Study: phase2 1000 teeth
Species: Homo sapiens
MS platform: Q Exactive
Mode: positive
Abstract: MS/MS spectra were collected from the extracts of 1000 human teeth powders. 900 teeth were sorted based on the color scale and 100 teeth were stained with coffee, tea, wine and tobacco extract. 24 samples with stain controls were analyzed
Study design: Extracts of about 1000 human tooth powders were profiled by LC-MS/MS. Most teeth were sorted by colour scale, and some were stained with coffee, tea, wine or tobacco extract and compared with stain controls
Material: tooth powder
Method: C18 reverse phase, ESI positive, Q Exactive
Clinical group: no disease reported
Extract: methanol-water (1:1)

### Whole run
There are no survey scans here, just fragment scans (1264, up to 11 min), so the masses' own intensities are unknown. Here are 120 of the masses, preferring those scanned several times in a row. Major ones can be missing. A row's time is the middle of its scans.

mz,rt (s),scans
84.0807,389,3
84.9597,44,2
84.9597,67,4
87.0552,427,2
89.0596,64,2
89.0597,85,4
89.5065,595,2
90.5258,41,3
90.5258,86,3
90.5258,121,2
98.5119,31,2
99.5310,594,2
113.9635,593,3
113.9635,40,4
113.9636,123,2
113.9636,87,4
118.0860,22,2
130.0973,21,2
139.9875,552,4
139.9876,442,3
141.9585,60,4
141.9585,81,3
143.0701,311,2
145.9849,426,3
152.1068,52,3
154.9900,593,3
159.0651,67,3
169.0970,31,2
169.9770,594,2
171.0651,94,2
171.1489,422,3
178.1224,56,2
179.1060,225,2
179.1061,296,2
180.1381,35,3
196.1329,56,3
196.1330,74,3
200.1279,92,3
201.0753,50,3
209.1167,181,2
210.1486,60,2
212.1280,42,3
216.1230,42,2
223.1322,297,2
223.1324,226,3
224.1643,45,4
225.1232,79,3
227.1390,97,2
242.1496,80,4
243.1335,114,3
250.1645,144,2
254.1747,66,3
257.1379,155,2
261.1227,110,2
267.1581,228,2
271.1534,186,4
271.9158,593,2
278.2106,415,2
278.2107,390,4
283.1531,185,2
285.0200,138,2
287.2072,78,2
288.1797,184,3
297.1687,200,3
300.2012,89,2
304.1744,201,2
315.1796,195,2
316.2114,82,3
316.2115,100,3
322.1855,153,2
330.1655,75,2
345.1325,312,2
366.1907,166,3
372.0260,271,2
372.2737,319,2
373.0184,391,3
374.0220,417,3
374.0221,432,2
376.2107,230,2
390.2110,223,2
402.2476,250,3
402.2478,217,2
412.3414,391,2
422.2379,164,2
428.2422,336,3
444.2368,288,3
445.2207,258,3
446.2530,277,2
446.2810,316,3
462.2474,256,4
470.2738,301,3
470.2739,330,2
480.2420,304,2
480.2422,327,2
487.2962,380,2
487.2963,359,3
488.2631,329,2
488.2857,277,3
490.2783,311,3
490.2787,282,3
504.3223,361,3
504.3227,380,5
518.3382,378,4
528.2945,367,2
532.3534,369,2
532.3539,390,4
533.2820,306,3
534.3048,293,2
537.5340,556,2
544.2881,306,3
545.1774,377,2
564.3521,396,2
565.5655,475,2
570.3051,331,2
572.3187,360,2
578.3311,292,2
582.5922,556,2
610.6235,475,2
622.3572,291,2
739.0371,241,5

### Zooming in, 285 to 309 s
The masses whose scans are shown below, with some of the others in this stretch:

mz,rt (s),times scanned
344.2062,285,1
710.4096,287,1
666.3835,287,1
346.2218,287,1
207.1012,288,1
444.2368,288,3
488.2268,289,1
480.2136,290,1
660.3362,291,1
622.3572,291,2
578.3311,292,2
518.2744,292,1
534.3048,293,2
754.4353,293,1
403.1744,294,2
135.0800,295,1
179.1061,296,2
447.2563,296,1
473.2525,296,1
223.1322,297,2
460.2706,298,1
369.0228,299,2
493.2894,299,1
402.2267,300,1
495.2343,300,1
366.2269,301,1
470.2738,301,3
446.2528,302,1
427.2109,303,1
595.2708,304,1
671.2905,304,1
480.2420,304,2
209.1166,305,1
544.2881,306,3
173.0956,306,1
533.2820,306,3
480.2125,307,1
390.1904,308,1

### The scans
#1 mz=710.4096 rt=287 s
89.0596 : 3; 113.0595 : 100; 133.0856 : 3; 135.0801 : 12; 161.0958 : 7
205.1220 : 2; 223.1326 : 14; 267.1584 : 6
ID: Likely formula C37H56O12 ([M+NH4]+, ion C37H60NO12+). (p = 0.80).
Fragment ions:
  113.0595 C6H9O2+
  135.0801 C9H11O+
  161.0958 C11H13O+
  223.1326 C13H19O3+
  267.1584 C15H23O4+
Structure candidates for C37H56O12 [M+NH4]+, most likely first:
  C=C(C)C(=O)OCCOCCOCCOCCOCCOCCOCCOc1ccc(C(C)(C)c2ccc(OCCOCCO)cc2)cc1 (in silico) 13%
  C=C(C)C(=O)OCCOCCOCCOCCOCCOCCOc1ccc(C(C)(C)c2ccc(OCCOCCOCCO)cc2)cc1 (in silico) 4%
  none of these 83%

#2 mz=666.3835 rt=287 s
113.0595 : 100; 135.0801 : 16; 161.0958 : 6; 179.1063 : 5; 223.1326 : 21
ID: Likely formula C35H52O11 ([M+NH4]+, ion C35H56NO11+). (p = 0.85).
Fragment ions:
  113.0595 C6H9O2+
  135.0801 C9H11O+
  161.0958 C11H13O+
  179.1063 C11H15O2+
  223.1326 C13H19O3+
Structure candidates for C35H52O11 [M+NH4]+, most likely first:
  C=C(C)C(=O)OCCOCCOCCOc1ccc(C(C)(C)c2ccc(OCCOCCOCCOCCOCCO)cc2)cc1 (in silico) 8%
  C=C(C)C(=O)OCCOCCOCCOCCOCCOCCOc1ccc(C(C)(C)c2ccc(OCCOCCO)cc2)cc1 (in silico) 5%
  none of these 87%

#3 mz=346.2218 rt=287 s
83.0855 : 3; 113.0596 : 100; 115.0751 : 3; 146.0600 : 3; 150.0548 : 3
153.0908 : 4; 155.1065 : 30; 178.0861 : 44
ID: Ion formula C17H32NO6+; adduct and structure open. This scan alone may not settle the call. (p = 0.92).
Fragment ions:
  113.0596 C6H9O2+
  155.1065 C9H15O2+ (loss of C8H17NO4)
  178.0861 C10H12NO2+

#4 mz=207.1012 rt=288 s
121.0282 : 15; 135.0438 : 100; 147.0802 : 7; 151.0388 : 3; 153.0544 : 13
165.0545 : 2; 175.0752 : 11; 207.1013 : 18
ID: Ion formula C12H15O3+; adduct and structure open. (p = 1.00).
Fragment ions:
  121.0282 C7H5O2+ (loss of C5H10O)
  135.0438 C8H7O2+ (loss of C4H8O)
  147.0802 C10H11O+ (loss of C2H4O2)
  153.0544 C8H9O3+ (loss of C4H6)
  175.0752 C11H11O2+ (loss of CH4O)
  207.1013 C12H15O3+ precursor

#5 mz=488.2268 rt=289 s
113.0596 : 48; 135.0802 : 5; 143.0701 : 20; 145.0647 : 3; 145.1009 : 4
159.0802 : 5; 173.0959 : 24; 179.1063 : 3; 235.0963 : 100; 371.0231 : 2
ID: Likely formula C26H30O8 ([M+NH4]+, ion C26H34NO8+). (p = 0.99).
Fragment ions:
  113.0596 C6H9O2+
  135.0802 C9H11O+
  143.0701 C7H11O3+
  159.0802 C11H11O+
  173.0959 C12H13O+
  235.0963 C13H15O4+
Structure candidates for C26H30O8 [M+NH4]+, most likely first:
  C=C(C)C(=O)OCC(O)COc1ccc(C(C)(C)c2ccc(OCC3COC(=O)O3)cc2)cc1 (in silico) 22%
  none of these 78%

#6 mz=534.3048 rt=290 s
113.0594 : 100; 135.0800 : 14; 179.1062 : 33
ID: Likely formula C29H40O8 ([M+NH4]+, ion C29H44NO8+). (p = 0.83).
Fragment ions:
  113.0594 C6H9O2+
  135.0800 C9H11O+
  179.1062 C11H15O2+
Structure candidates for C29H40O8 [M+NH4]+, most likely first:
  C=C(C)C(=O)OCCOCCOCCOCCOc1ccc(C(C)(C)c2ccc(OCCO)cc2)cc1 (in silico) 14%
  none of these 86%

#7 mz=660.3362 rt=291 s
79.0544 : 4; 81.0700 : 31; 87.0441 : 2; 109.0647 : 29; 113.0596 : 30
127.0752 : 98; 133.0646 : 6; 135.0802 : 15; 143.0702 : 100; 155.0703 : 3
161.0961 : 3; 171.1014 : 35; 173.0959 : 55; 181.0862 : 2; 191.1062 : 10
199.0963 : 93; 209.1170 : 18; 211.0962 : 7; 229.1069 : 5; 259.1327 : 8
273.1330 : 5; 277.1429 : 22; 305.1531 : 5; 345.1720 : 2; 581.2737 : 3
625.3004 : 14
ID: Neutral losses: H2O + NH3 to 625.3004. Formula candidates: C35H50NO11+ 0.67. If right, neutral C35H46O11, [M+NH4]+. Under C35H50NO11+: fragment formulas: 625.3004 C35H45O10+, 305.1531 C21H21O2+, 277.1429 C16H21O4+, 273.1330 C13H21O6+, 259.1327 C16H19O3+, 229.1069 C11H17O5+, 211.0962 C11H15O4+, 209.1170 C12H17O3+, 199.0963 C10H15O4+, 191.1062 C12H15O2+, 173.0959 C12H13O+, 171.1014 C9H15O3+, 143.0702 C7H11O3+, 135.0802 C9H11O+, 133.0646 C9H9O+, 127.0752 C7H11O2+, 113.0596 C6H9O2+, 109.0647 C7H9O+, 81.0700 C6H9+, 79.0544 C6H7+.

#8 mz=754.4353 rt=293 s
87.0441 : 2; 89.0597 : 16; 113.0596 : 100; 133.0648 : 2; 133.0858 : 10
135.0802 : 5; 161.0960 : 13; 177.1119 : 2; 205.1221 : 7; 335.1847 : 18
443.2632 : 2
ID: Likely formula C39H60O13 ([M+NH4]+, ion C39H64NO13+). (p = 0.94).
Fragment ions:
  89.0597 C4H9O2+
  113.0596 C6H9O2+
  133.0858 C6H13O3+
  135.0802 C9H11O+
  161.0960 C11H13O+
  205.1221 C13H17O2+
  335.1847 C19H27O5+
Structure candidates for C39H60O13 [M+NH4]+, most likely first:
  C=C(C)C(=O)OCCOCCOCCOc1ccc(C(C)(C)c2ccc(OCCOCCOCCOCCOCCOCCOCCO)cc2)cc1 (in silico) 17%
  none of these 83%

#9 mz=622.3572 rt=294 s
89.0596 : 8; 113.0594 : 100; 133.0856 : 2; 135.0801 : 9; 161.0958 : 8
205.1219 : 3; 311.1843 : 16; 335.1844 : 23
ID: Likely formula C33H48O10 ([M+NH4]+, ion C33H52NO10+). (p = 0.87).
Fragment ions:
  89.0596 C4H9O2+
  113.0594 C6H9O2+
  135.0801 C9H11O+
  161.0958 C11H13O+
  311.1843 C17H27O5+
  335.1844 C19H27O5+
Structure candidates for C33H48O10 [M+NH4]+, most likely first:
  C=C(C)C(=O)OCCOCCOc1ccc(C(C)(C)c2ccc(OCCOCCOCCOCCOCCO)cc2)cc1 (in silico) 15%
  C=C(C)C(=O)OCCOCCOCCOc1ccc(C(C)(C)c2ccc(OCCOCCOCCOCCO)cc2)cc1 (in silico) 5%
  none of these 80%

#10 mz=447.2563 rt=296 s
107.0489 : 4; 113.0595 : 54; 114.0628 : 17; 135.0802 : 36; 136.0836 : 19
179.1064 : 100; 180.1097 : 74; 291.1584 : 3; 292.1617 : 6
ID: Likely formula C25H32O6 ([M+NH4]+, ion C25H36NO6+). What was isolated is the M+1 isotope of that ion. (p = 0.93)

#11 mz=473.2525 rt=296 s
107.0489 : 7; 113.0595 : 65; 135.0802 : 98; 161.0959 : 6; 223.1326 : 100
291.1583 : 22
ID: Ion formula C27H37O7+; adduct and structure open. (p = 0.98).
Fragment ions:
  107.0489 C7H7O+
  113.0595 C6H9O2+
  135.0802 C9H11O+
  161.0959 C11H13O+
  223.1326 C13H19O3+
  291.1583 C17H23O4+ (loss of C10H14O3)

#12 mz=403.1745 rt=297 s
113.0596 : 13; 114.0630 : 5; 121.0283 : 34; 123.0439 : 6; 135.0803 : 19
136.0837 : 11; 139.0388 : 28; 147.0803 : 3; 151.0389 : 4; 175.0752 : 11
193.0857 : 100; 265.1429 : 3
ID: Likely formula C22H26O7 ([M+H]+, ion C22H27O7+). (p = 0.87).
Fragment ions:
  113.0596 C6H9O2+
  121.0283 C7H5O2+
  123.0439 C7H7O2+
  135.0803 C9H11O+
  139.0388 C7H7O3+
  151.0389 C8H7O3+
  175.0752 C11H11O2+
  193.0857 C11H13O3+

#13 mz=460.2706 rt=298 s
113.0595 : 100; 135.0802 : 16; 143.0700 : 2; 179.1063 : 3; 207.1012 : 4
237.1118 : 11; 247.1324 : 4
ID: By mass alone: 135.0802 C9H11O+, 113.0595 C6H9O2+. Formula candidates: C23H42NO6S+ 0.09.

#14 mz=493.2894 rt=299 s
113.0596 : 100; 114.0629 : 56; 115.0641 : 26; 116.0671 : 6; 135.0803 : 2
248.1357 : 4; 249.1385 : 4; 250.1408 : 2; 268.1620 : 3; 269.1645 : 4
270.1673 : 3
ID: Ion formula probably C26H41N2O7+. This ion alone may not settle the call. (p = 0.70).
Fragment ions:
  113.0596 C6H9O2+

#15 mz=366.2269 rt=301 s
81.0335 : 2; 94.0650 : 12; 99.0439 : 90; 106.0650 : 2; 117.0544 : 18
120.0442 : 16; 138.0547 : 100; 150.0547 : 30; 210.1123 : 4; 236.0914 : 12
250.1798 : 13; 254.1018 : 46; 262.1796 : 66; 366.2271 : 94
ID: Ion formula probably C20H32NO5+. (p = 0.88).
Fragment ions:
  94.0650 C6H8N+
  99.0439 C5H7O2+
  117.0544 C5H9O3+
  120.0442 C7H6NO+
  138.0547 C7H8NO2+
  150.0547 C8H8NO2+
  236.0914 C12H14NO4+ (loss of C8H18O)
  250.1798 C15H24NO2+ (loss of C5H8O3)
  254.1018 C12H16NO5+ (loss of C8H16)
  262.1796 C16H24NO2+ (loss of C4H8O3)
  366.2271 C20H32NO5+ precursor

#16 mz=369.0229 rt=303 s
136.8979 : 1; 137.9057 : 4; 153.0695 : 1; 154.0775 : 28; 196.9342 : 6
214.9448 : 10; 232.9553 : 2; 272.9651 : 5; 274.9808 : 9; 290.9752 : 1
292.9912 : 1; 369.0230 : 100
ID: Likely inorganic or metal-containing ion. (p = 0.80)

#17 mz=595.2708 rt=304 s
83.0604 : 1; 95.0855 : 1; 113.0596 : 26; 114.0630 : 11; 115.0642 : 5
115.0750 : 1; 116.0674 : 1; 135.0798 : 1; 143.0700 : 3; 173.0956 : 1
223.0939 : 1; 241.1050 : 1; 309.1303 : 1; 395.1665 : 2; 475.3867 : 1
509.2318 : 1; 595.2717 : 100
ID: Ion formula probably C28H44NaO12+. This ion alone may not settle the call. (p = 0.72).
Fragment ions:
  113.0596 C6H9O2+
  143.0700 C7H11O3+
  173.0956 C12H13O+
  395.1665 C18H28NaO8+
  595.2717 C28H44NaO12+ precursor

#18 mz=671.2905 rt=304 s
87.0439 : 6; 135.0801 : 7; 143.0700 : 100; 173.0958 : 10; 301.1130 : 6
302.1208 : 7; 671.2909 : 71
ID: Formula candidates: C32H47O15+ 0.83. If right, neutral C32H46O15, [M+H]+. Under C32H47O15+: assigned ions: 301.1130 C10H21O10+, 173.0958 C12H13O+, 143.0700 C7H11O3+, 135.0801 C9H11O+, 87.0439 C4H7O2+.

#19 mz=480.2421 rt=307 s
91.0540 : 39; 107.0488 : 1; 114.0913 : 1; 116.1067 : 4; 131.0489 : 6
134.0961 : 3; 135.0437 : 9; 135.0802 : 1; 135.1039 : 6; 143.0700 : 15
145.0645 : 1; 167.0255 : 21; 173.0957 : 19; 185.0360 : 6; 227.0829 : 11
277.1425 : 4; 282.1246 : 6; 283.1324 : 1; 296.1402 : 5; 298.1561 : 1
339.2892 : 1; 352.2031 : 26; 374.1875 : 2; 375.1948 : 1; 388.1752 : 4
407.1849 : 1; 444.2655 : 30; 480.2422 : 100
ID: Neutral losses: HCl to 444.2655. By mass alone: 143.0700 C7H11O3+, 134.0961 C9H12N+, 116.1067 C6H14NO+, 91.0540 C7H7+.

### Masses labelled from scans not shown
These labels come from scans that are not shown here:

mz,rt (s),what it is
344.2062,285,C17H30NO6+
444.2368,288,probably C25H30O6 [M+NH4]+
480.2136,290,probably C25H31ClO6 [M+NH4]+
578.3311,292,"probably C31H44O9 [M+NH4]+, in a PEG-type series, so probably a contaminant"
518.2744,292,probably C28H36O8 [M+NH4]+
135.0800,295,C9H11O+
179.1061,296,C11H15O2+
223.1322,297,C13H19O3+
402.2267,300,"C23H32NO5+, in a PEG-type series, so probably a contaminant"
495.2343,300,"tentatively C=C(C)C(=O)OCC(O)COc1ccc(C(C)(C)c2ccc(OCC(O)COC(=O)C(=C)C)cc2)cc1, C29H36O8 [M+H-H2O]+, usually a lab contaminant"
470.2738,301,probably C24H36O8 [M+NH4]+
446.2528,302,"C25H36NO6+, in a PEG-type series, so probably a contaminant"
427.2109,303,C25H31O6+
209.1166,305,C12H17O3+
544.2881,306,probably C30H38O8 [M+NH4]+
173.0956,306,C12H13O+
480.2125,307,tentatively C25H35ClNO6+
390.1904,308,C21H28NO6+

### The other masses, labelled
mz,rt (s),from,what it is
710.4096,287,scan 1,"probably C37H56O12 [M+NH4]+, in a PEG-type series, so probably a contaminant"
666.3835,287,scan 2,"probably C35H52O11 [M+NH4]+, in a PEG-type series, so probably a contaminant"
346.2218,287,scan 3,probably C17H32NO6+
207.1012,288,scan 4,C12H15O3+
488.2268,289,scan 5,probably C26H30O8 [M+NH4]+
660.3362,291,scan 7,no label
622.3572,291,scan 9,"probably C33H48O10 [M+NH4]+, in a PEG-type series, so probably a contaminant"
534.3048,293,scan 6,"probably C29H40O8 [M+NH4]+, in a PEG-type series, so probably a contaminant"
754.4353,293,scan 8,"probably C39H60O13 [M+NH4]+, in a PEG-type series, so probably a contaminant"
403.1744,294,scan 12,probably C22H26O7 [M+H]+
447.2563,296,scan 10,perhaps an isotope peak of C25H36NO6+
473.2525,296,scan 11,C27H37O7+
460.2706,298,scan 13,no label
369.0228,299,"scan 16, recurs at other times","probably an inorganic or metal-containing ion (perhaps background, or a peak's tail)"
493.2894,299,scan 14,tentatively C26H41N2O7+
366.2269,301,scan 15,tentatively C20H32NO5+
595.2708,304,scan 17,tentatively C28H44NaO12+
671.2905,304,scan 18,no label
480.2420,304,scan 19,no label
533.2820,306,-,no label